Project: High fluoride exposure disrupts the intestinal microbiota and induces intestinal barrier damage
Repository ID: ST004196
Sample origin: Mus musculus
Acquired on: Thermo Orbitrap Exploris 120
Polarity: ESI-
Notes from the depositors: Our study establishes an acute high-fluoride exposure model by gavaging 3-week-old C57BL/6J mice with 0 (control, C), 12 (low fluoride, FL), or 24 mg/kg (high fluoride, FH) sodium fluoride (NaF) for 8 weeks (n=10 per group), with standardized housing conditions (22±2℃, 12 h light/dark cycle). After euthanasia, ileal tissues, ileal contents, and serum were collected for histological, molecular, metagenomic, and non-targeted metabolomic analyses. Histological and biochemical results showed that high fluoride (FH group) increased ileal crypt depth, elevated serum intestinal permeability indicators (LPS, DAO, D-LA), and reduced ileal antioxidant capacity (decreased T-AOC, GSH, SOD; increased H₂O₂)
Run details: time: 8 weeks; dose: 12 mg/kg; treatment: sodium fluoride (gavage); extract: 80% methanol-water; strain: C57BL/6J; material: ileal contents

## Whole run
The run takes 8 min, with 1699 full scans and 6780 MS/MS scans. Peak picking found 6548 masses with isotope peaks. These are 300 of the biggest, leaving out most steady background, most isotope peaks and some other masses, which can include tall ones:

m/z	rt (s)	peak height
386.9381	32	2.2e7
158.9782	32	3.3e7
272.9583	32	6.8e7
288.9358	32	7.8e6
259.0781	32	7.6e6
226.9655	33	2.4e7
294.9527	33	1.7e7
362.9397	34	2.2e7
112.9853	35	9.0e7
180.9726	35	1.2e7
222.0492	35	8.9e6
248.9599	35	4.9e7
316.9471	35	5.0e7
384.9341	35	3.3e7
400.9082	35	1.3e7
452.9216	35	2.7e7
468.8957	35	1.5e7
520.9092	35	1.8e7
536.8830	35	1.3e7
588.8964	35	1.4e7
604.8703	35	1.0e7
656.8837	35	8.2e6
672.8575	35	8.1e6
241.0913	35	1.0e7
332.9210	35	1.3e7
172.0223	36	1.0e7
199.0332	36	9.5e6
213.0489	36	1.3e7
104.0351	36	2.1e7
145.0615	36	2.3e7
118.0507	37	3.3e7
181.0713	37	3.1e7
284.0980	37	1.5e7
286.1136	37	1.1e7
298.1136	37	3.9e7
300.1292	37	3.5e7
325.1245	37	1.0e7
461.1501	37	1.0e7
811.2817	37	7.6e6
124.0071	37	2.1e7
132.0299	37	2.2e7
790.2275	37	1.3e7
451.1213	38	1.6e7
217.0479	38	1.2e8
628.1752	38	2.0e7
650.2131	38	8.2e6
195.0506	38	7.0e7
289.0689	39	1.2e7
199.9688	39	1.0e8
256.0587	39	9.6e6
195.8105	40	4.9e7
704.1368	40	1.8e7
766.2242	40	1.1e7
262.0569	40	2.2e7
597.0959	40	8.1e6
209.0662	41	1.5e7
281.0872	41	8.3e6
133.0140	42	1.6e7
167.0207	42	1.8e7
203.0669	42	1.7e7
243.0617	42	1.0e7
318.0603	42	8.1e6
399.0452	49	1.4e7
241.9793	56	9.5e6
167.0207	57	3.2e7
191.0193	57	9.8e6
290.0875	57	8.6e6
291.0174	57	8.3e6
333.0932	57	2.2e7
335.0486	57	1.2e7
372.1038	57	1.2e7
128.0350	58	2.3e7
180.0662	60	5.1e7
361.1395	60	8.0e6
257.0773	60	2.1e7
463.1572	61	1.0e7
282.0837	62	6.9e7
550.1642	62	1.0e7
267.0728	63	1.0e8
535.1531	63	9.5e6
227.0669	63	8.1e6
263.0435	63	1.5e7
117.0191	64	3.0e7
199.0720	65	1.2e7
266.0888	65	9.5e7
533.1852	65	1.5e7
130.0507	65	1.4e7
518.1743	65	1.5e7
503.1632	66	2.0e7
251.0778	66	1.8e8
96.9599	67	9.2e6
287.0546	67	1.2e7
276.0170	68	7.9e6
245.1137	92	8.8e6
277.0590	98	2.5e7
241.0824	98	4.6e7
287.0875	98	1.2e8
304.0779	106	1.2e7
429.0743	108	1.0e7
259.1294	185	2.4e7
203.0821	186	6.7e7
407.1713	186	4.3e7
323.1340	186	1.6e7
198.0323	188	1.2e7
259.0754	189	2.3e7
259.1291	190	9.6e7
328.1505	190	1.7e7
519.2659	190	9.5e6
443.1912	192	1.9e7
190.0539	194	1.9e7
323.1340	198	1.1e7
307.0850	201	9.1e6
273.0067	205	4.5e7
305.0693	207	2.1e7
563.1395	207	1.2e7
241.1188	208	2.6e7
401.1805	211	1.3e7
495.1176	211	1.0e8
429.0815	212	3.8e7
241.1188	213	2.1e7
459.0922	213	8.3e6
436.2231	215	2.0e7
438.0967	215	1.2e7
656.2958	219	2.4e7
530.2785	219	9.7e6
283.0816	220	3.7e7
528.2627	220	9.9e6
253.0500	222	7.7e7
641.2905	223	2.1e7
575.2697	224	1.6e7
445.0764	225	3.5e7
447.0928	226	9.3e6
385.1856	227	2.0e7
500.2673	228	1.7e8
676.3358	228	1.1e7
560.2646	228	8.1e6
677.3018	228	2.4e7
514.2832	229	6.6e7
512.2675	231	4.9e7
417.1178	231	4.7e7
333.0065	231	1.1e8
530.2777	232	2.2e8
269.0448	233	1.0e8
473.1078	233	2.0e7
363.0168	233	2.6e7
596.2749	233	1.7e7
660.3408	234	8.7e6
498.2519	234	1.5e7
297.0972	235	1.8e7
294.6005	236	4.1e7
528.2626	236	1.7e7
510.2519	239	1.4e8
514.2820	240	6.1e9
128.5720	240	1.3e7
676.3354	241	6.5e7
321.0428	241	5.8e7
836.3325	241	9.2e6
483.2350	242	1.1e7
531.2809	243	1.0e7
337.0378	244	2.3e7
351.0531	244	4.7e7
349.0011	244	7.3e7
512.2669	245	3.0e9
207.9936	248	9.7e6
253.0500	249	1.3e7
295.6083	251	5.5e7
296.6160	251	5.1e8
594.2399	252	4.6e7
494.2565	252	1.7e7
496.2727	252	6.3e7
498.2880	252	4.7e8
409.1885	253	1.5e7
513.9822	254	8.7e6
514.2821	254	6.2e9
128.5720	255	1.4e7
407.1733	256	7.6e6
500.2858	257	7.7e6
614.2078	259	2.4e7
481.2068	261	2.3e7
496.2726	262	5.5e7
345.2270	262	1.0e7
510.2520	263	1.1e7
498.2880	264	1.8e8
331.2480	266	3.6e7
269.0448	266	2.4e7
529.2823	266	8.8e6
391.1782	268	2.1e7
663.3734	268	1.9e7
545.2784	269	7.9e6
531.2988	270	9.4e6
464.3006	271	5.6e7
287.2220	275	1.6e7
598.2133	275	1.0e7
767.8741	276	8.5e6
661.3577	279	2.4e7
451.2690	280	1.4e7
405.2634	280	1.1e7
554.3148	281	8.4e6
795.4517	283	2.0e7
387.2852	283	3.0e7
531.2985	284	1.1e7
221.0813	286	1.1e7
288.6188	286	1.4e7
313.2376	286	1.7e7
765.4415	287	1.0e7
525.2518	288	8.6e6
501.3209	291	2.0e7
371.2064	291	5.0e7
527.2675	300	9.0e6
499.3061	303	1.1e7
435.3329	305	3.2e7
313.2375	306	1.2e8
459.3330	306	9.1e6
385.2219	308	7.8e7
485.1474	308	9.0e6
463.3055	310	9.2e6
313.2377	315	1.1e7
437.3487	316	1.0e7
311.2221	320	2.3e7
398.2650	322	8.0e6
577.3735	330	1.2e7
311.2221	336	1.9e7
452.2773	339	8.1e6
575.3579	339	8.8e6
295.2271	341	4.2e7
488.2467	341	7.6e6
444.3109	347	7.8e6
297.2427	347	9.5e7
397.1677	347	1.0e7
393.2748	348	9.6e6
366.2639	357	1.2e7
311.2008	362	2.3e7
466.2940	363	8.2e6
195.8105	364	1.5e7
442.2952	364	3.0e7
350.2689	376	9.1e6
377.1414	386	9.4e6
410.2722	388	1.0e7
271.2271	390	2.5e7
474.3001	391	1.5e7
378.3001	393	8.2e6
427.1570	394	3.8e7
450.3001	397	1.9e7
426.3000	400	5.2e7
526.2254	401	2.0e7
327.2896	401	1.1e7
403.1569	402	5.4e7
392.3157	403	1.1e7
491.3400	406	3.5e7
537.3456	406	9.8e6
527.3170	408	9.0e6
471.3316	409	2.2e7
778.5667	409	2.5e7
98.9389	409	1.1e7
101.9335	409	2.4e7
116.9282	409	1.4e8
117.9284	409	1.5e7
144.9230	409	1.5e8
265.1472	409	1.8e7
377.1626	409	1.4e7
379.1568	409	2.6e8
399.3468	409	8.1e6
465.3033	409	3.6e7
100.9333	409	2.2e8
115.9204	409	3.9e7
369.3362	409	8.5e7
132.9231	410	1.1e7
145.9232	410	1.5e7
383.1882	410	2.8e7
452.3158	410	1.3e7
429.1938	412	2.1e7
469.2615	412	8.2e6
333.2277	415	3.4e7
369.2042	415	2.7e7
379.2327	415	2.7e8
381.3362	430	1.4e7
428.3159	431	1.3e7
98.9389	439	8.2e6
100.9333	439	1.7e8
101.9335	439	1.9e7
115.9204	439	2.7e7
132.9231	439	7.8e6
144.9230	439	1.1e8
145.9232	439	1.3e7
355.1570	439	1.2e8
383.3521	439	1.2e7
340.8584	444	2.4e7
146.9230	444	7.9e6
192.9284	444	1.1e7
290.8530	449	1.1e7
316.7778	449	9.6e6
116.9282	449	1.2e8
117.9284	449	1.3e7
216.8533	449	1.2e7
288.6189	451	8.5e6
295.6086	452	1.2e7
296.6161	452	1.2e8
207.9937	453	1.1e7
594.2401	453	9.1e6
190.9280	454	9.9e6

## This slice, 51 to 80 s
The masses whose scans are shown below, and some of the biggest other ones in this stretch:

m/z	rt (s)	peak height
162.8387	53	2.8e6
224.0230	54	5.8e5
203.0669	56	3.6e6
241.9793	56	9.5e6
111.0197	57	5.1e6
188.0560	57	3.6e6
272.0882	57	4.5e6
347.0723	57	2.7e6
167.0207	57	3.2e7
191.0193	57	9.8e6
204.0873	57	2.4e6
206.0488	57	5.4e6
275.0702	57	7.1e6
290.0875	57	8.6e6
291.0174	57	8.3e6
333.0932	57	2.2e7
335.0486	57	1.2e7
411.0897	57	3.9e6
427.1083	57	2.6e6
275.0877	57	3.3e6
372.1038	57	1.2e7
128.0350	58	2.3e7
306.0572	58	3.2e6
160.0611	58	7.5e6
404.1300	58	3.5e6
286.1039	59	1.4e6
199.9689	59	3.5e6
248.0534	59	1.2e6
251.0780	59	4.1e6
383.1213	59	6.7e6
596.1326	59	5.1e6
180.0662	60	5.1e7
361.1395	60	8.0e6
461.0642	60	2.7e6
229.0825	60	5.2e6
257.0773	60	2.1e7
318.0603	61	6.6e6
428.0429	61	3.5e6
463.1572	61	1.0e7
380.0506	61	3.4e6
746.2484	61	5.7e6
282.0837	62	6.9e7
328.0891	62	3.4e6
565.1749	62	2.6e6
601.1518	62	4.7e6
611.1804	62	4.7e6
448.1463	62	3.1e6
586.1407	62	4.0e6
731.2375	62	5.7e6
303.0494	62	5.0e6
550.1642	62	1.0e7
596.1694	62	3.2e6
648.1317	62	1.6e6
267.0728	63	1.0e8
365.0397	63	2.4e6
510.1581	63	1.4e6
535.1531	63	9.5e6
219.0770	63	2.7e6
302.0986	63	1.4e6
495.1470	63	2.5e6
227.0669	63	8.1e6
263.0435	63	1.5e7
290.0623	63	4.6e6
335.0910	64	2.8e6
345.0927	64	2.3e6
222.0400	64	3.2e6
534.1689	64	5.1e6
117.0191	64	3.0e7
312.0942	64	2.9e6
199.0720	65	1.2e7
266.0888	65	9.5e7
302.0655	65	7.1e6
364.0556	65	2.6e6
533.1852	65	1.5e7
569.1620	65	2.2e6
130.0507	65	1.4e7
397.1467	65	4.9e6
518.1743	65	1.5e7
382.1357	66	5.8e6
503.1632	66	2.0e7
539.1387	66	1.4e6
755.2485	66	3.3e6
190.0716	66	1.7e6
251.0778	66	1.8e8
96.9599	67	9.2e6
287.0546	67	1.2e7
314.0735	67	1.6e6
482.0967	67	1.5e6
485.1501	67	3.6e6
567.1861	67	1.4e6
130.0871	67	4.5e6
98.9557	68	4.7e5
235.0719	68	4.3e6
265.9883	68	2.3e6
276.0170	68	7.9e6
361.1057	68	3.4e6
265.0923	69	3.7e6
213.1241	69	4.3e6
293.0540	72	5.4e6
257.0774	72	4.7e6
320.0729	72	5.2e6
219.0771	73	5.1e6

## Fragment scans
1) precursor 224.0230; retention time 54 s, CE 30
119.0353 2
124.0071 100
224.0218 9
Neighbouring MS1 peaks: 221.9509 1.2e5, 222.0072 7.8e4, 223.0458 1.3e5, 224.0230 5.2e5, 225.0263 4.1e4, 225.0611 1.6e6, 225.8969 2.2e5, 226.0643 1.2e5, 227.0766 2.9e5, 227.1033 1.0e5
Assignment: C6H10NO6S-; most likely C6H11NO6S as [M-H]-. No structure assigned. Estimated probability 0.82.
Assigned peaks: 124.0071 C2H6NO3S- loss of C4H4O3 | 224.0218 precursor
Candidates for C6H11NO6S [M-H]-, with the chance of each: 22% succinoyltaurine, O=C(O)CCC(=O)NCCS(=O)(=O)O | 78% other

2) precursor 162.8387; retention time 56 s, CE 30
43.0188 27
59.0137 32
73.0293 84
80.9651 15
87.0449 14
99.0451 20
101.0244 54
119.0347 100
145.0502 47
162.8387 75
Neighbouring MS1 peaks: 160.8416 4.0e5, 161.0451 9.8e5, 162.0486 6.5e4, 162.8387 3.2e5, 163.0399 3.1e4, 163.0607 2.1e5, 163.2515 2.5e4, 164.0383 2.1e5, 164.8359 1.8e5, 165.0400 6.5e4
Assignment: Unknown. The spectrum may be mixed.

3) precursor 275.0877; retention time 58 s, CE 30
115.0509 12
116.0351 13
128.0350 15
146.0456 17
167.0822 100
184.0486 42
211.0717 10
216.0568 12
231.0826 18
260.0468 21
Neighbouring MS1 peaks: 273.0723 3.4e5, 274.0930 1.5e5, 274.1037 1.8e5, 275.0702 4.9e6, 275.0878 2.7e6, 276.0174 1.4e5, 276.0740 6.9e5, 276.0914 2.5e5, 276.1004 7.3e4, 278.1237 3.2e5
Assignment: Tentative composition C10H15N2O7-. Estimated probability 0.68. The spectrum may be mixed.
Assigned peaks: 115.0509 C4H7N2O2- loss of C6H8O5 | 116.0351 C4H6NO3- loss of C6H9NO4 | 128.0350 C5H6NO3- loss of C5H9NO4 | 146.0456 C5H8NO4- loss of C5H7NO3 | 167.0822 C8H11N2O2- loss of C2H4O5 | 184.0486 C7H8N2O4-• | 211.0717 C9H11N2O4- loss of CH2O2 + H2O

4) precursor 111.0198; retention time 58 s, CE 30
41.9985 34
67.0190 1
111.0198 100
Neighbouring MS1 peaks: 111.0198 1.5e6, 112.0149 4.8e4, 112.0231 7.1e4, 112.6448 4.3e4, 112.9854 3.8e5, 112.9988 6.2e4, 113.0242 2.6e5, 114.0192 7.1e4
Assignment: C4H3N2O2-; most likely C4H4N2O2 as [M-H]-. No structure assigned. Estimated probability 0.78.
Assigned peaks: 41.9985 CNO- loss of C3H3NO | 111.0198 precursor
Candidates for C4H4N2O2 [M-H]-, with the chance of each: 30% Uracil, O=c1cc[nH]c(=O)[nH]1 | 70% other

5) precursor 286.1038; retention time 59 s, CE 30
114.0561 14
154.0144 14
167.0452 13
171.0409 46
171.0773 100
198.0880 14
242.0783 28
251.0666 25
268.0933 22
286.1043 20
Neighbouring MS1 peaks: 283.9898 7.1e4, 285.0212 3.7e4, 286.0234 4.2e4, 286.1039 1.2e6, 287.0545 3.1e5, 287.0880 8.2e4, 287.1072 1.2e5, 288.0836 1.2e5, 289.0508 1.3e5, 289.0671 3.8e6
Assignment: [M-H]- of C11H17N3O6; a weak lead is Asp-Gly-Pro, NC(CC(=O)O)C(=O)NCC(=O)N1CCCC1C(=O)O or something close to it. Estimated probability 0.65.
Assigned peaks: 114.0561 C5H8NO2- loss of C6H8N2O4 | 154.0144 C6H4NO4- loss of C5H12N2O2 | 167.0452 C7H7N2O3- loss of C4H9NO3 | 171.0409 C6H7N2O4- loss of C5H9NO2 | 171.0773 C7H11N2O3- loss of C4H5NO3 | 198.0880 C8H12N3O3- loss of C3H4O3 | 242.0783 C9H12N3O5- loss of C2H4O | 251.0666 C11H11N2O5- loss of H2O + NH3 | 268.0933 C11H14N3O5- loss of H2O | 286.1043 precursor

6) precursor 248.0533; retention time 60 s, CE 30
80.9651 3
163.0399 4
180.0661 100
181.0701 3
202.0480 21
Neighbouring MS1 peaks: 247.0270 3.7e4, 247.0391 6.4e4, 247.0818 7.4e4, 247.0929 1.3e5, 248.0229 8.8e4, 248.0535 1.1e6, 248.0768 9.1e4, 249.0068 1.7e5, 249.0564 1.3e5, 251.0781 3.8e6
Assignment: Tentative composition C10H11NNaO5-. This ion alone may not settle the call. Estimated probability 0.85.
Assigned peaks: 180.0661 C9H10NO3- loss of CHNaO2 | 202.0480 C9H9NNaO3- loss of CH2O2

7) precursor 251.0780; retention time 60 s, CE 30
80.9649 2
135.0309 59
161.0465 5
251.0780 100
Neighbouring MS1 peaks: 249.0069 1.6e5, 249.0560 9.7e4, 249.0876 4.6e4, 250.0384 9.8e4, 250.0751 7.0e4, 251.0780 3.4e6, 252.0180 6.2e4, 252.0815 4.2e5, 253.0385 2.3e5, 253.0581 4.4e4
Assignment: Tentatively Deoxyinosine, O=c1[nH]cnc2c1ncn2C1CC(O)C(CO)O1 (C10H12N4O4, [M-H]-). Estimated probability 0.61. Class: Purine nucleosides.
Assigned peaks: 135.0309 C5H3N4O- loss of C5H8O3 | 161.0465 C7H5N4O- loss of C3H6O3 | 251.0780 precursor
Candidates for C10H12N4O4 [M-H]-, with the chance of each: 61% Deoxyinosine, O=c1[nH]cnc2c1ncn2C1CC(O)C(CO)O1 | 3% 1-[4-hydroxy-5-(hydroxymethyl)oxolan-2-yl]-7H-purin-6-one, O=c1c2[nH]cnc2ncn1C1CC(O)C(CO)O1 | 36% other

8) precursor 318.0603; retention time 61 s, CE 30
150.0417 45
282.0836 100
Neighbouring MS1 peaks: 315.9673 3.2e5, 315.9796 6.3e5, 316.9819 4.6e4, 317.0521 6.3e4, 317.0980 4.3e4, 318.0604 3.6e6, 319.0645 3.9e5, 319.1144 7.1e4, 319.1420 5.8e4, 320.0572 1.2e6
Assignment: Likely Guanosine, Nc1nc2c(ncn2C2OC(CO)C(O)C2O)c(=O)[nH]1 (C10H13N5O5, [M+Cl]-). Estimated probability 0.72. Class: Purine nucleosides.
Assigned peaks: 150.0417 C5H4N5O- from *n1cnc2c(=O)[nH]c(N)nc21 | 282.0836 C10H12N5O5- loss of HCl
Candidates for C10H13N5O5 [M+Cl]-, with the chance of each: 72% Guanosine, Nc1nc2c(ncn2C2OC(CO)C(O)C2O)c(=O)[nH]1 | 5% 9-pentofuranosyl-9H-purin-6-amine 1-oxide, N=c1c2ncn(C3OC(CO)C(O)C3O)c2ncn1O | 4% Crotonoside, Nc1nc(O)nc2c1ncn2C1OC(CO)C(O)C1O | 19% other

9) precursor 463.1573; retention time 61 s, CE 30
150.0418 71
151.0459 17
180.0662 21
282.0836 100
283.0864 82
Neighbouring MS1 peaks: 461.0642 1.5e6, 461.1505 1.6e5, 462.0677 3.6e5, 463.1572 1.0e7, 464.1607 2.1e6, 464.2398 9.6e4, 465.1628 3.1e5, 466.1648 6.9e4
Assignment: No annotation.

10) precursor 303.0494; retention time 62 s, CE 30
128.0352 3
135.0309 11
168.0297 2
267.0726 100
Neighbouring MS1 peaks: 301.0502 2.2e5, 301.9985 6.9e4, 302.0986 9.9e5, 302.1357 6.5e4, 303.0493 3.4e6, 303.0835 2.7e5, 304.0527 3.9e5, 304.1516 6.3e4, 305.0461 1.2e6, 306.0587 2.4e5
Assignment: Likely Inosine, O=c1nc[nH]c2c1ncn2C1OC(CO)C(O)C1O (C10H12N4O5, [M+Cl]-). Estimated probability 0.75.
Assigned peaks: 135.0309 C5H3N4O- from *n1cnc2c(=O)nc[nH]c21 | 267.0726 C10H11N4O5- loss of HCl
Candidates for C10H12N4O5 [M+Cl]-, with the chance of each: 75% Inosine, O=c1nc[nH]c2c1ncn2C1OC(CO)C(O)C1O | 25% other

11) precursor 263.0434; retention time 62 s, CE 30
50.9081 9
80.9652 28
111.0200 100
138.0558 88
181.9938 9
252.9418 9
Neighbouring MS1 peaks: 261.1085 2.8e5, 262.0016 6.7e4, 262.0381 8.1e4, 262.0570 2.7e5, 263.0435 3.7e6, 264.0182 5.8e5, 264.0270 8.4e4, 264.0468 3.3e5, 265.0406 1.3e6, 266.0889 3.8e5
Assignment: Tentatively deoxyuridine, O=c1ccn(C2CC(O)C(CO)O2)c(=O)[nH]1 (C9H12N2O5, [M+Cl]-). Estimated probability 0.64.
Assigned peaks: 111.0200 C4H3N2O2- loss of C5H9ClO3 | 138.0558 C7H8NO2- loss of C2H4ClNO3
Candidates for C9H12N2O5 [M+Cl]-, with the chance of each: 64% deoxyuridine, O=c1ccn(C2CC(O)C(CO)O2)c(=O)[nH]1 | 15% CC1OC(n2ccc(=O)[nH]c2=O)C(O)C1O | 3% O=c1ccn(C2COC(CO)C2O)c(=O)[nH]1 | 3% O=c1ccn(C2OC(CO)C2CO)c(=O)[nH]1 | 15% other

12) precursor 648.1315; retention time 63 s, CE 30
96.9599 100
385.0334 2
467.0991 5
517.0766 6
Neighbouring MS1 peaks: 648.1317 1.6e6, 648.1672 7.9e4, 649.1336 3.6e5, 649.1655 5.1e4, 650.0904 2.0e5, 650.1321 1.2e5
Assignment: Ranked ion formulas (unconfirmed): C28H30N3O11S2- 0.37.

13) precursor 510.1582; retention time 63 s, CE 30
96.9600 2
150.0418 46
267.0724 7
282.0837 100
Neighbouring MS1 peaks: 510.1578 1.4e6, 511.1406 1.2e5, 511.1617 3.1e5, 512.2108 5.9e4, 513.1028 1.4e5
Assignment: Ranked ion formulas (unconfirmed): C19H32N3O9S2- 0.15.

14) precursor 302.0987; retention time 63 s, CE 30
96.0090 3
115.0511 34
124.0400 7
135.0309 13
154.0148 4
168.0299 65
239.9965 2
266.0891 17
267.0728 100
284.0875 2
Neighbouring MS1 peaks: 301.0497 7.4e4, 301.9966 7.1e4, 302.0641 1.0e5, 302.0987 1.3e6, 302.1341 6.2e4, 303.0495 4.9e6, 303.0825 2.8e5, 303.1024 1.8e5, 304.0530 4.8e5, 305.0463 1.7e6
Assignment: The ion is C11H16N3O7-. Much of the strong signal is not assigned to this ion.

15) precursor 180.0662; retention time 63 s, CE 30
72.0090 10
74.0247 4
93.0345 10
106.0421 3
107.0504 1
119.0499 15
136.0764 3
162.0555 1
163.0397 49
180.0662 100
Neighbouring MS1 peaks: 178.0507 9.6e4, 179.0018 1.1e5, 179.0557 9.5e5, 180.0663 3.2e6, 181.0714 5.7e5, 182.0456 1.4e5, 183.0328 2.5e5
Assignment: Level 2: Tyrosine | C9H11NO3 | [M-H]- | NC(Cc1ccc(O)cc1)C(=O)O.
Assigned peaks: 72.0090 C2H2NO2- loss of C7H8O | 74.0247 C2H4NO2- glycinate | 93.0345 C6H5O- from *c1ccc(O)cc1 | 107.0504 C7H7O- from *Cc1ccc(O)cc1 | 119.0499 C8H7O- loss of CH3NO2 | 136.0764 C8H10NO- loss of CO2 | 162.0555 C9H8NO2- loss of H2O | 163.0397 C9H7O3- loss of NH3 | 180.0662 precursor

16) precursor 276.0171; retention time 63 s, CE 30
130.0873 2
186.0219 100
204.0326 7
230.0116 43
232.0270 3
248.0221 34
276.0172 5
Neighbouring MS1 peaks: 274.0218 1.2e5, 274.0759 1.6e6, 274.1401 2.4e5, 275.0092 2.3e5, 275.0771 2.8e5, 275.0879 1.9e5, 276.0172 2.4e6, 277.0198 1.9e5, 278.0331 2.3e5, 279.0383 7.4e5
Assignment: Tentative composition C9H10NO7S-. Estimated probability 0.67.
Assigned peaks: 186.0219 C7H8NO3S- loss of C2H2O4 | 204.0326 C7H10NO4S- loss of C2O3 | 230.0116 C8H8NO5S- loss of CH2O2 | 248.0221 C8H10NO6S- loss of CO | 276.0172 precursor

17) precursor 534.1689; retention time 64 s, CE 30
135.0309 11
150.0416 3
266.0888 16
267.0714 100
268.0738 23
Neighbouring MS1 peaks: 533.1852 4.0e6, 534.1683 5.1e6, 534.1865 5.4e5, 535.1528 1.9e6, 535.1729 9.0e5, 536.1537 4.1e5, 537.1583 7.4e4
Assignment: Ranked ion formulas (unconfirmed): C19H28N5O13- 0.09. Low-mass fragments fit 135.0309 C5H3N4O-.

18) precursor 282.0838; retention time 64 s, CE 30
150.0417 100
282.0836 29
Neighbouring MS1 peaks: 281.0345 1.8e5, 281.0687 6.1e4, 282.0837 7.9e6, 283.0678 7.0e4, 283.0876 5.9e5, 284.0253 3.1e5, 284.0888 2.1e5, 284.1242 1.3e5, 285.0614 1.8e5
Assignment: Comes out with scan 8, and together they fit one molecule, C10H13N5O5, as [M+Cl]- there and [M-H]- here. Tentatively Guanosine, Nc1nc2c(ncn2C2OC(CO)C(O)C2O)c(=O)[nH]1 (C10H13N5O5, [M-H]-). Estimated probability 0.65. Class: Purine nucleosides.
Assigned peaks: 150.0417 C5H4N5O- loss of C5H8O4 | 282.0836 precursor
Candidates for C10H13N5O5 [M-H]-, with the chance of each: 65% Guanosine, Nc1nc2c(ncn2C2OC(CO)C(O)C2O)c(=O)[nH]1 | 6% Crotonoside, Nc1nc(O)nc2c1ncn2C1OC(CO)C(O)C1O | 29% other

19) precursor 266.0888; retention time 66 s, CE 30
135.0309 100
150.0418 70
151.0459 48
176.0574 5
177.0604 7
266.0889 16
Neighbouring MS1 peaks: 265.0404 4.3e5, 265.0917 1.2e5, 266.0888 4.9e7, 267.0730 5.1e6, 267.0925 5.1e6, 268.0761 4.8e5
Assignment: C10H12N5O4-; most likely C10H13N5O4 as [M-H]-. No structure assigned. Estimated probability 0.99. Class: Purine nucleosides.
Assigned peaks: 135.0309 C5H3N4O- loss of C5H9NO3 | 150.0418 C5H4N5O- loss of C5H8O3 | 176.0574 C7H6N5O- loss of C3H6O3 | 266.0889 precursor

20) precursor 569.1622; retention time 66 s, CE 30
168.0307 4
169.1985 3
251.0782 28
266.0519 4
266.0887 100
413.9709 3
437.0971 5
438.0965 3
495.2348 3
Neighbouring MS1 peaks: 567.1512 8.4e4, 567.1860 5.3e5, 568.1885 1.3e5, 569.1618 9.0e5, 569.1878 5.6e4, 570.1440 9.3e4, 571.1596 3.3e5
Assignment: The ion is C20H26ClN10O8-. This ion alone may not settle the call. Estimated probability 0.92.
Assigned peaks: 437.0971 C17H18ClN6O6- loss of C3H8N4O2

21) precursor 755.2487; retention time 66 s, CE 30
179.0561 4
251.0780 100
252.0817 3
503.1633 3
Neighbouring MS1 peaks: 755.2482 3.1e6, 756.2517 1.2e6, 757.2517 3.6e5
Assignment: No confident match or formula.

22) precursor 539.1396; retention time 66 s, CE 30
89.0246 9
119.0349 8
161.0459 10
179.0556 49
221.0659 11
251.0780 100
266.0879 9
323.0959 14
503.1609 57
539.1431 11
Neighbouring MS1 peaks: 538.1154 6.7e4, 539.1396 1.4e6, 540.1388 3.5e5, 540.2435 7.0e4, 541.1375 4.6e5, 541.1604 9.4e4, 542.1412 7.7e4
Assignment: The ion is C20H24ClN8O8-. This ion alone may not settle the call. Estimated probability 0.96.
Assigned peaks: 89.0246 C3H5O3- | 119.0349 C4H7O4- | 266.0879 C9H16NO8- | 539.1431 precursor

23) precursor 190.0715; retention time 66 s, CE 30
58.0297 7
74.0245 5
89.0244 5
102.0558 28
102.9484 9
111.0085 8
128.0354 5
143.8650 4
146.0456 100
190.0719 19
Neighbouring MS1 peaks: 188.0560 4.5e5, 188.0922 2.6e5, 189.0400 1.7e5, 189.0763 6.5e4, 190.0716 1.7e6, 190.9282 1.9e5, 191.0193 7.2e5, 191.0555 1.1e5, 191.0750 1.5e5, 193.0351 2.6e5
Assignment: The ion is C7H12NO5-. Estimated probability 1.00. Class: Carboxylic acids and derivatives.
Assigned peaks: 58.0297 C2H4NO- loss of C5H8O4 | 74.0245 C2H4NO2- loss of C5H8O3 | 89.0244 C3H5O3- loss of C4H7NO2 | 102.0558 C4H8NO2- loss of C3H4O3 | 111.0085 C5H3O3- | 128.0354 C5H6NO3- loss of C2H6O2 | 146.0456 C5H8NO4- loss of C2H4O | 190.0719 precursor

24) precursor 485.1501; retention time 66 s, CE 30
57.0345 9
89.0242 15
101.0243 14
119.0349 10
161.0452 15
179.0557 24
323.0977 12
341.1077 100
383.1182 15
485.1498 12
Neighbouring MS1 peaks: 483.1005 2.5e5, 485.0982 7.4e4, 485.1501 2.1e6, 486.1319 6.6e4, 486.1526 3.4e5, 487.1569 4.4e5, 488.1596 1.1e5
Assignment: Elutes with scan 22, and the two masses fit one molecule, C20H24N8O8, as [M+Cl]- there and [M-H-H2O]- here. From this scan alone: The ion is C18H29O15-. Estimated probability 1.00.
Assigned peaks: 57.0345 C3H5O- | 89.0242 C3H5O3- | 101.0243 C4H5O3- | 119.0349 C4H7O4- | 161.0452 C6H9O5- | 179.0557 C6H11O6- | 323.0977 C12H19O10- loss of C6H10O5 | 341.1077 C12H21O11- loss of C6H8O4 | 383.1182 C14H23O12- loss of C4H6O3 | 485.1498 precursor

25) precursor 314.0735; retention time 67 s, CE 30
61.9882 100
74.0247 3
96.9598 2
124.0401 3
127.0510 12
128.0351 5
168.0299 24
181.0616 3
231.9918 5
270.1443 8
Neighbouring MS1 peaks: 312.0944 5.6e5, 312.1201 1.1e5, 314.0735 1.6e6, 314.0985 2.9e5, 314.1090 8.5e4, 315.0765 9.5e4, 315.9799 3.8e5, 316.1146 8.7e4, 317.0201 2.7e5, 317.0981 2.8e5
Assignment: The ion is best explained as C10H12N5O7-.
Assigned peaks: 127.0510 C5H7N2O2- loss of C5H5N3O5 | 128.0351 C5H6NO3- loss of C5H6N4O4 | 168.0299 C7H6NO4- loss of C3H6N4O3

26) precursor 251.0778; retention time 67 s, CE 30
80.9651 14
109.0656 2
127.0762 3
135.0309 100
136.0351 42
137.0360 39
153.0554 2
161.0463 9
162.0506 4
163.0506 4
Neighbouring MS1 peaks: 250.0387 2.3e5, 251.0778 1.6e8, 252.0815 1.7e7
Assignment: [M-H]- of C10H12N4O4; a weak lead is Deoxyinosine, O=c1[nH]cnc2c1ncn2C1CC(O)C(CO)O1 or something close to it. Estimated probability 0.64.
Assigned peaks: 135.0309 C5H3N4O- loss of C5H8O3 | 137.0360 C6H5N2O2- loss of C4H6N2O2 | 161.0463 C7H5N4O- loss of C3H6O3
Candidates for C10H12N4O4 [M-H]-, with the chance of each: 47% Deoxyinosine, O=c1[nH]cnc2c1ncn2C1CC(O)C(CO)O1 | 4% 1-[4-hydroxy-5-(hydroxymethyl)oxolan-2-yl]-7H-purin-6-one, O=c1c2[nH]cnc2ncn1C1CC(O)C(CO)O1 | 49% other

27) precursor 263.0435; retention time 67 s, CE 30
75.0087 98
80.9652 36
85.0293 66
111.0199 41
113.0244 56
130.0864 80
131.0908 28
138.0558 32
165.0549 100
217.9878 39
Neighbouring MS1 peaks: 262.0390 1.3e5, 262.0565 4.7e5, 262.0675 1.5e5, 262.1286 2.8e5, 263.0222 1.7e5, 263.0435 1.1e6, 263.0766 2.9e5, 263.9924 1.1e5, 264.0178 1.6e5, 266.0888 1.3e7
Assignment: The ion is C9H12ClN2O5-. This ion alone may not settle the call. Estimated probability 0.95.
Assigned peaks: 75.0087 C2H3O3- loss of C7H9ClN2O2 | 85.0293 C4H5O2- loss of C5H7ClN2O3 | 111.0199 C4H3N2O2- loss of C5H9ClO3 | 113.0244 C5H5O3- loss of C4H7ClN2O2 | 130.0864 C6H12NO2- loss of C3ClNO3 | 138.0558 C7H8NO2- loss of C2H4ClNO3 | 165.0549 C9H9O3- loss of H3ClN2O2

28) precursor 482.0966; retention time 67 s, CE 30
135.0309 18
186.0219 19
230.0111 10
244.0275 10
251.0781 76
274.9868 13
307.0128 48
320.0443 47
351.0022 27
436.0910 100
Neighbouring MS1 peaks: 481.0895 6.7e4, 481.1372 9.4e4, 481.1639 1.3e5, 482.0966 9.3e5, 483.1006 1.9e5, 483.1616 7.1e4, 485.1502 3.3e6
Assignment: Mass differences fit CH2O2 to 436.0910, C6H10O5 to 320.0443. Low-mass fragments fit 135.0309 C5H3N4O-.

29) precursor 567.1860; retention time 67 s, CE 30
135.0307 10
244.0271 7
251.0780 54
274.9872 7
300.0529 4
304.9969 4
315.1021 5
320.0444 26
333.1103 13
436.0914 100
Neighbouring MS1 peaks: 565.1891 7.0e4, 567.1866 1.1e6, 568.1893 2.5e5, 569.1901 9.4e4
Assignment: Formula C21H26F2N10O7 ([M-H]-), rings plus double bonds: 13. No structure assigned.
Assigned peaks: 135.0307 C5H3N4O- | 251.0780 C10H11N4O4- | 315.1021 C11H13F2N6O3- | 320.0444 C9H8F2N5O6-

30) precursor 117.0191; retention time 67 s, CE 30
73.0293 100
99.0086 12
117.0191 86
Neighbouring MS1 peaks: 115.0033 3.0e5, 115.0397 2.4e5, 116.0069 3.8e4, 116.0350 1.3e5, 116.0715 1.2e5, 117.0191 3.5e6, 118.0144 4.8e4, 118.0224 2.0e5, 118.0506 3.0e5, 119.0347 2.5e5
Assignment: The ion is C4H5O4-. Estimated probability 1.00.
Assigned peaks: 73.0293 C3H5O2- loss of CO2 | 99.0086 C4H3O3- loss of H2O | 117.0191 precursor

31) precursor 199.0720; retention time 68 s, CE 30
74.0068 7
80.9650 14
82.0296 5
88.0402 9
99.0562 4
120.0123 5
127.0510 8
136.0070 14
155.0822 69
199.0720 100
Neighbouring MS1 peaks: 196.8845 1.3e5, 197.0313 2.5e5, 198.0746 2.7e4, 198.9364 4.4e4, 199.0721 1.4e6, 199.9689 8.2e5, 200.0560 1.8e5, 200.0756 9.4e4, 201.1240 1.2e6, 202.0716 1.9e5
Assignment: [M-H]- of C8H12N2O4; a weak lead is 2-[[(2S)-5-oxopyrrolidine-2-carbonyl]amino]propanoic acid, CC(NC(=O)C1CCC(=O)N1)C(=O)O or something close to it. Estimated probability 0.69. Class: Carboxylic acids and derivatives.
Assigned peaks: 82.0296 C4H4NO- loss of C4H7NO3 | 88.0402 C3H6NO2- loss of C5H5NO2 | 99.0562 C4H7N2O- loss of C4H4O3 | 127.0510 C5H7N2O2- loss of C3H4O2 | 155.0822 C7H11N2O2- loss of CO2 | 199.0720 precursor

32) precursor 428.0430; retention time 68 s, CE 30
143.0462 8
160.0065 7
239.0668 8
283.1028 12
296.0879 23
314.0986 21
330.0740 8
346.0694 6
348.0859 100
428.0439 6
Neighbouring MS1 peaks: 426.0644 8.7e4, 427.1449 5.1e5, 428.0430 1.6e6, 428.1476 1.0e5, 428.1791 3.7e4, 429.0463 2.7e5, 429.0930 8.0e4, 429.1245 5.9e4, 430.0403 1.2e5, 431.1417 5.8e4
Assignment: C12H18N3O10S2-; most likely C12H19N3O10S2 as [M-H]-. No structure assigned. Estimated probability 0.97. Class: Carboxylic acids and derivatives.
Assigned peaks: 143.0462 C5H7N2O3- | 160.0065 C5H6NO3S- | 314.0986 C12H16N3O7- loss of H2O3S2 | 348.0859 C12H18N3O7S- loss of SO3 | 428.0439 precursor
Candidates for C12H19N3O10S2 [M-H]-, with the chance of each: 22% CC(=O)NC(CCC(=O)NC(CSS(=O)(=O)O)C(=O)NCC(=O)O)C(=O)O (in silico) | 78% other

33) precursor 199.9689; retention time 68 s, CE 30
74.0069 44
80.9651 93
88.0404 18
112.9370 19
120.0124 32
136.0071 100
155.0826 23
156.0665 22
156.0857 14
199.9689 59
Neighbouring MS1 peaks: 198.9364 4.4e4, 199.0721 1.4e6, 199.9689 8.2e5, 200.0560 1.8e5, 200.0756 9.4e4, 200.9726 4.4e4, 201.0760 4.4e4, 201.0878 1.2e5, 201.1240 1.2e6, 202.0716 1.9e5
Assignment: Likely Cysteine-S-sulfate, NC(CSS(=O)(=O)O)C(=O)O (C3H7NO5S2, [M-H]-). Estimated probability 0.89. Class: Carboxylic acids and derivatives.
Assigned peaks: 74.0069 C2H4NS- loss of CH2O5S | 80.9651 HO3S- loss of C3H5NO2S | 88.0404 C3H6NO2- loss of O3S2 | 112.9370 HO3S2- loss of C3H5NO2 | 120.0124 C3H6NO2S- loss of SO3 | 136.0071 C3H6NO3S- loss of O2S | 199.9689 precursor
Candidates for C3H7NO5S2 [M-H]-, with the chance of each: 89% Cysteine-S-sulfate, NC(CSS(=O)(=O)O)C(=O)O | 11% other

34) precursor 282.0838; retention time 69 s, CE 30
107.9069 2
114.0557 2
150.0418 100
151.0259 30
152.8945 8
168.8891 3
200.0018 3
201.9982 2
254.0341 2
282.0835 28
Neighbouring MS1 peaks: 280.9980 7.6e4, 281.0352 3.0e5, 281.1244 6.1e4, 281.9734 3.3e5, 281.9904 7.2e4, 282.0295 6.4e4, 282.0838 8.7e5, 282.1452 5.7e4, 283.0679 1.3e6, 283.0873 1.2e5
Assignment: Elutes with scan 8, and together they fit one molecule, C10H13N5O5, as [M+Cl]- there and [M-H]- here. The ion is then C10H12N5O5-.
Assigned peaks: 150.0418 C5H4N5O- loss of C5H8O4 | 151.0259 C5H3N4O2- loss of C5H9NO3 | 282.0835 precursor

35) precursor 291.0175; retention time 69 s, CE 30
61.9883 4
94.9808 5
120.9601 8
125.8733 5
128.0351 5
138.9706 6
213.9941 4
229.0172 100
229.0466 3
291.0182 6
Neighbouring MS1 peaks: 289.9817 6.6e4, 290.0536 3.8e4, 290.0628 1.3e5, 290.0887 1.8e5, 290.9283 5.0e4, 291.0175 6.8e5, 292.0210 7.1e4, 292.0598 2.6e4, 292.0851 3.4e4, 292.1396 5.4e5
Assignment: C10H11O8S-; most likely C10H12O8S as [M-H]-. No structure assigned. Estimated probability 0.92.
Assigned peaks: 94.9808 CH3O3S- loss of C9H8O5 | 120.9601 C2HO4S- loss of C8H10O4 | 138.9706 C2H3O5S- loss of C8H8O3 | 229.0172 C9H9O5S- loss of CH2O3 | 291.0182 precursor
Candidates for C10H12O8S [M-H]-, with the chance of each: 20% COc1cc(C(O)C(C(=O)O)S(=O)(=O)O)ccc1O (in silico) | 80% other

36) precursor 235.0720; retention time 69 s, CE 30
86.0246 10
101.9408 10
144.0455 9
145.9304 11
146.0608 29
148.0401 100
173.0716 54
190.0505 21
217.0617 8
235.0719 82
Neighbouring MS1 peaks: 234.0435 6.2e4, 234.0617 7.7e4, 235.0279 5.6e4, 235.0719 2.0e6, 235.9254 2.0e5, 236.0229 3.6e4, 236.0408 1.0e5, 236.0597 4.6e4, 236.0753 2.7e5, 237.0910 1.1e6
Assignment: C11H11N2O4-; most likely C11H12N2O4 as [M-H]-. No structure assigned. Estimated probability 1.00.
Assigned peaks: 86.0246 C3H4NO2- loss of C8H7NO2 | 144.0455 C9H6NO- loss of C2H5NO3 | 146.0608 C9H8NO- loss of C2H3NO3 | 148.0401 C8H6NO2- loss of C3H5NO2 | 173.0716 C10H9N2O- loss of CH2O3 | 190.0505 C10H8NO3- loss of CH3NO | 217.0617 C11H9N2O3- loss of H2O | 235.0719 precursor
Candidates for C11H12N2O4 [M-H]-, with the chance of each: 36% Formylkynurenine, NC(CC(=O)c1ccccc1NC=O)C(=O)O | 24% 3-(3-hydroxy-2-oxo-2,3-dihydro-1H-indol-3-yl)-alanine, NC(CC1(O)C(=O)Nc2ccccc21)C(=O)O | 10% 2-amino-3-(1-hydroxy-2-oxo-3H-indol-3-yl)propanoic acid, NC(CC1C(=O)N(O)c2ccccc21)C(=O)O | 9% O=C(O)C1CC2(O)c3ccccc3NC2(O)N1 | 8% O=C(O)C1CC2c3ccccc3N(O)C2(O)N1 | 13% other

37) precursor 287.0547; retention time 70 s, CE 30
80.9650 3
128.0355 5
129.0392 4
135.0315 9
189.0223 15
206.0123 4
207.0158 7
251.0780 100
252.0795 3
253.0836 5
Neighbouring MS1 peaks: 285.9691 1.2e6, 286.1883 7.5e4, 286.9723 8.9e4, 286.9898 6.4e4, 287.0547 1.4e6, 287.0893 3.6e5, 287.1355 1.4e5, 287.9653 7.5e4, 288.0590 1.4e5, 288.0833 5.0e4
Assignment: Elutes with scan 26, and the two masses fit one molecule, C10H12N4O4, as [M-H]- there and [M+Cl]- here. Tentatively Deoxyinosine, O=c1[nH]cnc2c1ncn2C1CC(O)C(CO)O1 (C10H12N4O4, [M+Cl]-). This ion alone may not settle the call. Estimated probability 0.57.
Assigned peaks: 128.0355 C5H6NO3- loss of C5H6ClN3O | 135.0315 C5H3N4O- loss of C5H9ClO3 | 206.0123 C9H5ClN3O- | 251.0780 C10H11N4O4- loss of HCl

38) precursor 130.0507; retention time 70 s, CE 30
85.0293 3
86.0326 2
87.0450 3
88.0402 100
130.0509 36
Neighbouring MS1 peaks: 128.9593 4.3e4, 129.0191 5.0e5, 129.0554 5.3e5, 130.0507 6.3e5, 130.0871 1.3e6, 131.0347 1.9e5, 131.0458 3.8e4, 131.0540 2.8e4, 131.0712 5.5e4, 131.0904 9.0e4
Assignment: C5H8NO3-; most likely C5H9NO3 as [M-H]-. No structure assigned. Estimated probability 0.97. Class: Carboxylic acids and derivatives.
Assigned peaks: 88.0402 C3H6NO2- loss of C2H2O | 130.0509 precursor
Candidates for C5H9NO3 [M-H]-, with the chance of each: 50% N-acetylalanine, CC(=O)NC(C)C(=O)O | 17% N-Acetyl-beta-alanine, CC(=O)NCCC(=O)O | 33% other

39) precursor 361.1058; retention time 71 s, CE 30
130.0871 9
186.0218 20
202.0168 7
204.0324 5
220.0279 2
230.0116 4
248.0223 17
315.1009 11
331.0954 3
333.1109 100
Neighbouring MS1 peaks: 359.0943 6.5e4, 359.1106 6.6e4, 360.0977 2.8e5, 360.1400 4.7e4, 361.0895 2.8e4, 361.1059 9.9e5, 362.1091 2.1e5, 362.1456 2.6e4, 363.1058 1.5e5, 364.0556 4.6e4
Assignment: Mass differences fit CO to 333.1109, CH2O2 to 315.1009. Low-mass fragments fit 130.0871 C6H12NO2-.

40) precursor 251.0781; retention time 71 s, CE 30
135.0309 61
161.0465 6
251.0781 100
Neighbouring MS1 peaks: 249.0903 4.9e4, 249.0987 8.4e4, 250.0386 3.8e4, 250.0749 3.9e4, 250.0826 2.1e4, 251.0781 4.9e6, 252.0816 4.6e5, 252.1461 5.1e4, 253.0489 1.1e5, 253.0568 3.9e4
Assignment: Tentatively Deoxyinosine, O=c1[nH]cnc2c1ncn2C1CC(O)C(CO)O1 (C10H12N4O4, [M-H]-). Estimated probability 0.61. Class: Purine nucleosides.
Assigned peaks: 135.0309 C5H3N4O- loss of C5H8O3 | 161.0465 C7H5N4O- loss of C3H6O3 | 251.0781 precursor
Candidates for C10H12N4O4 [M-H]-, with the chance of each: 61% Deoxyinosine, O=c1[nH]cnc2c1ncn2C1CC(O)C(CO)O1 | 3% 1-[4-hydroxy-5-(hydroxymethyl)oxolan-2-yl]-7H-purin-6-one, O=c1c2[nH]cnc2ncn1C1CC(O)C(CO)O1 | 36% other

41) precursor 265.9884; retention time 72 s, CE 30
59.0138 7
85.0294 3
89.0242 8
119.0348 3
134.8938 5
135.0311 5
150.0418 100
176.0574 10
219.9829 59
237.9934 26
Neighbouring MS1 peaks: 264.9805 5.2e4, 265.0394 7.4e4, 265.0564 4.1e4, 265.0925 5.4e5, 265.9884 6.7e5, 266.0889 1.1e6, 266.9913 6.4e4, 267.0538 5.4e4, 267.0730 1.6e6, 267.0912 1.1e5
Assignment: Mass differences fit CH2O2 to 219.9829. Low-mass fragments fit 59.0138 C2H3O2-. The spectrum may be mixed.

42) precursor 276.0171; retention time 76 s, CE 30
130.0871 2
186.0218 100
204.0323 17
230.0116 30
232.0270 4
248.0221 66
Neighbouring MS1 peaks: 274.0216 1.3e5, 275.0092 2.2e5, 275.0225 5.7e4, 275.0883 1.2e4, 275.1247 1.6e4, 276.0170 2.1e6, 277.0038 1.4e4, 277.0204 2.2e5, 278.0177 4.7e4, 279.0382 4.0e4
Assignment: Tentative composition C9H10NO7S-. Estimated probability 0.67.
Assigned peaks: 186.0218 C7H8NO3S- loss of C2H2O4 | 204.0323 C7H10NO4S- loss of C2O3 | 230.0116 C8H8NO5S- loss of CH2O2 | 248.0221 C8H10NO6S- loss of CO

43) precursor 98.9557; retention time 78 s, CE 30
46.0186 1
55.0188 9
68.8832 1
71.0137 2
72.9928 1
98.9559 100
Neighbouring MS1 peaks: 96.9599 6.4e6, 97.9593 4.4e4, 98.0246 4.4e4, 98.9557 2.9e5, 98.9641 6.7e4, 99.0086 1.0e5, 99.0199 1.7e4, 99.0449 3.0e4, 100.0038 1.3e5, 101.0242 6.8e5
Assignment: No confident match or formula.

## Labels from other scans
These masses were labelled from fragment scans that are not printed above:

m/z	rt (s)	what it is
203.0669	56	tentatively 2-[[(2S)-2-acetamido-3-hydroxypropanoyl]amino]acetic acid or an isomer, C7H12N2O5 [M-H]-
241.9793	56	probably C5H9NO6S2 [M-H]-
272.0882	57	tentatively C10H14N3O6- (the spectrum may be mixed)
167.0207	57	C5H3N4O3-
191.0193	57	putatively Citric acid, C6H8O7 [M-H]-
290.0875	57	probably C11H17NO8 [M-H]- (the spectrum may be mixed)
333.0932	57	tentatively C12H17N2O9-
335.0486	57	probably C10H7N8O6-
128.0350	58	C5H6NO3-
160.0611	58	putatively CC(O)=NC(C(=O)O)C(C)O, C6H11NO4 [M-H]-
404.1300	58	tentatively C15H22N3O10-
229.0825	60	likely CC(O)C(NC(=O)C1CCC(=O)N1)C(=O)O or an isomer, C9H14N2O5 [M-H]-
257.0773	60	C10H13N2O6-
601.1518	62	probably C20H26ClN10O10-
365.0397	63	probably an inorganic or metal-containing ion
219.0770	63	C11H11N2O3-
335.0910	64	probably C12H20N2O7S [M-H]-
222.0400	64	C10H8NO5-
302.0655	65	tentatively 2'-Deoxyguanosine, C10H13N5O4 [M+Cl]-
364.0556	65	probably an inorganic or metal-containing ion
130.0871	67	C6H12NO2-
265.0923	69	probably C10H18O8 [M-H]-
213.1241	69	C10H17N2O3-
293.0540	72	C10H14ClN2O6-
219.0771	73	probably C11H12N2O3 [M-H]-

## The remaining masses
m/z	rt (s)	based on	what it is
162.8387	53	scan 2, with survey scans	probably an isotope peak of 160.8416
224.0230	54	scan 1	probably C6H11NO6S [M-H]-
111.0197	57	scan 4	probably C4H4N2O2 [M-H]-
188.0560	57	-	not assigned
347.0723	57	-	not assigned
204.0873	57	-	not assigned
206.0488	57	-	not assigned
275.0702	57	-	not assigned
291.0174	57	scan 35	probably C10H12O8S [M-H]-
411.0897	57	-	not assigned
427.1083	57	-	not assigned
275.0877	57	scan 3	tentatively C10H15N2O7- (the spectrum may be mixed)
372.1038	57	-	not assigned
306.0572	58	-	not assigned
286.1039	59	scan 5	tentatively Asp-Gly-Pro or an isomer, C11H17N3O6 [M-H]-
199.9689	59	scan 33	likely Cysteine-S-sulfate, C3H7NO5S2 [M-H]-
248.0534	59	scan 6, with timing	probably [M-H+HCOONa]- of the molecule that gives 180.0662 (putatively Tyrosine)
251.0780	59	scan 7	tentatively Deoxyinosine, C10H12N4O4 [M-H]-
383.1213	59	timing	probably [2M+Na-2H]- of the molecule that gives 180.0662 (putatively Tyrosine)
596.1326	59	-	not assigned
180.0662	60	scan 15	putatively Tyrosine, C9H11NO3 [M-H]-
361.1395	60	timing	probably [2M-H]- of the molecule that gives 180.0662 (putatively Tyrosine)
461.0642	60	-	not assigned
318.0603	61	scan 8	likely Guanosine, C10H13N5O5 [M+Cl]-
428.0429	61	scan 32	probably C12H19N3O10S2 [M-H]-
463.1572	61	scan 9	not assigned
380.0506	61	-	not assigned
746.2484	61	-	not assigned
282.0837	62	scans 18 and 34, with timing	probably [M-H]- of the molecule that gives 318.0603 (likely Guanosine)
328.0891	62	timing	probably [M+HCOO]- of the molecule that gives 318.0603 (likely Guanosine)
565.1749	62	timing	probably [2M-H]- of the molecule that gives 318.0603 (likely Guanosine)
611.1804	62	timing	probably [M+HCOO]- of the molecule that gives 601.1518 (C20H26N10O10)
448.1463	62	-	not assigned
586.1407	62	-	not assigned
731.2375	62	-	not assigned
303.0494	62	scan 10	likely Inosine, C10H12N4O5 [M+Cl]-
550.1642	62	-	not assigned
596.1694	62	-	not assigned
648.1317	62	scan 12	not assigned
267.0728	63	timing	probably [M-H]- of the molecule that gives 303.0494 (likely Inosine)
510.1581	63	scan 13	not assigned
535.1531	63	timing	probably [2M-H]- of the molecule that gives 303.0494 (likely Inosine)
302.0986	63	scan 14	probably C11H16N3O7- (the spectrum may be mixed)
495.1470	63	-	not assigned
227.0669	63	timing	probably [M-H]- of the molecule that gives 263.0435 (tentatively deoxyuridine)
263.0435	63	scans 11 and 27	tentatively deoxyuridine, C9H12N2O5 [M+Cl]-
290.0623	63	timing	probably [M+NO3]- of the molecule that gives 263.0435 (tentatively deoxyuridine)
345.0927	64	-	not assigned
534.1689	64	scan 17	not assigned
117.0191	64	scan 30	C4H5O4-
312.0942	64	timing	probably [M+HCOO]- of the molecule that gives 302.0655 (tentatively 2'-Deoxyguanosine)
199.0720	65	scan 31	tentatively 2-[[(2S)-5-oxopyrrolidine-2-carbonyl]amino]propanoic acid or an isomer, C8H12N2O4 [M-H]-
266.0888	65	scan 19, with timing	probably [M-H]- of the molecule that gives 302.0655 (tentatively 2'-Deoxyguanosine)
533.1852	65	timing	probably [2M-H]- of the molecule that gives 302.0655 (tentatively 2'-Deoxyguanosine)
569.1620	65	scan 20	probably C20H26ClN10O8-
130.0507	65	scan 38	probably C5H9NO3 [M-H]-
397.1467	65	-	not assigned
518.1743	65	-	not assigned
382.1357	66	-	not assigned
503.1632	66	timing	probably [2M-H]- of the molecule that gives 251.0778 (tentatively Deoxyinosine or an isomer)
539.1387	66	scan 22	probably C20H24ClN8O8-
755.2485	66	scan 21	not assigned
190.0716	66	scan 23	C7H12NO5-
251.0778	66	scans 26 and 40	tentatively Deoxyinosine or an isomer, C10H12N4O4 [M-H]-
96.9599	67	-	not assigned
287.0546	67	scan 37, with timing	probably [M+Cl]- of the molecule that gives 251.0778 (tentatively Deoxyinosine or an isomer)
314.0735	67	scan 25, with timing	probably [M+NO3]- of the molecule that gives 251.0778 (tentatively Deoxyinosine or an isomer)
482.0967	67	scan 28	not assigned
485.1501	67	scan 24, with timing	C18H29O15-, though it may just be [M-H-H2O]- of the molecule that gives 539.1387 (C20H24N8O8)
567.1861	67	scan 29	probably C21H26F2N10O7 [M-H]-
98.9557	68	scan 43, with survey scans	probably an isotope peak of 96.9599
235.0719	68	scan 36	probably C11H12N2O4 [M-H]-
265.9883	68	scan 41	not assigned
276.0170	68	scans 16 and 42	tentatively C9H10NO7S-
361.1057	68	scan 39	not assigned
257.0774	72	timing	probably [M-H]- of the molecule that gives 293.0540 (C10H14N2O6)
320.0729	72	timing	probably [M+NO3]- of the molecule that gives 293.0540 (C10H14N2O6)

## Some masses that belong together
- At 60 s, 4 masses probably come from one molecule, putatively Tyrosine (C9H11NO3): 180.0662 [M-H]-, 248.0534 [M-H+HCOONa]-, 361.1395 [2M-H]- and 383.1213 [2M+Na-2H]-.
- At 61 s, 4 masses probably come from one molecule, likely Guanosine (C10H13N5O5): 318.0603 [M+Cl]-, 282.0837 [M-H]-, 328.0891 [M+HCOO]- and 565.1749 [2M-H]-.
- At 62 s, 2 masses probably come from one molecule, C20H26N10O10: 601.1518 [M+Cl]- and 611.1804 [M+HCOO]-.
- At 62 s, 3 masses probably come from one molecule, likely Inosine (C10H12N4O5): 303.0494 [M+Cl]-, 267.0728 [M-H]- and 535.1531 [2M-H]-.
- At 63 s, 3 masses probably come from one molecule, tentatively deoxyuridine (C9H12N2O5): 263.0435 [M+Cl]-, 227.0669 [M-H]- and 290.0623 [M+NO3]-.
- At 65 s, 4 masses probably come from one molecule, tentatively 2'-Deoxyguanosine (C10H13N5O4): 302.0655 [M+Cl]-, 266.0888 [M-H]-, 312.0942 [M+HCOO]- and 533.1852 [2M-H]-.
- At 66 s, 4 masses probably come from one molecule, tentatively Deoxyinosine or an isomer (C10H12N4O4): 251.0778 [M-H]-, 287.0546 [M+Cl]-, 314.0735 [M+NO3]- and 503.1632 [2M-H]-.
- At 72 s, 3 masses probably come from one molecule, C10H14N2O6: 293.0540 [M+Cl]-, 257.0774 [M-H]- and 320.0729 [M+NO3]-.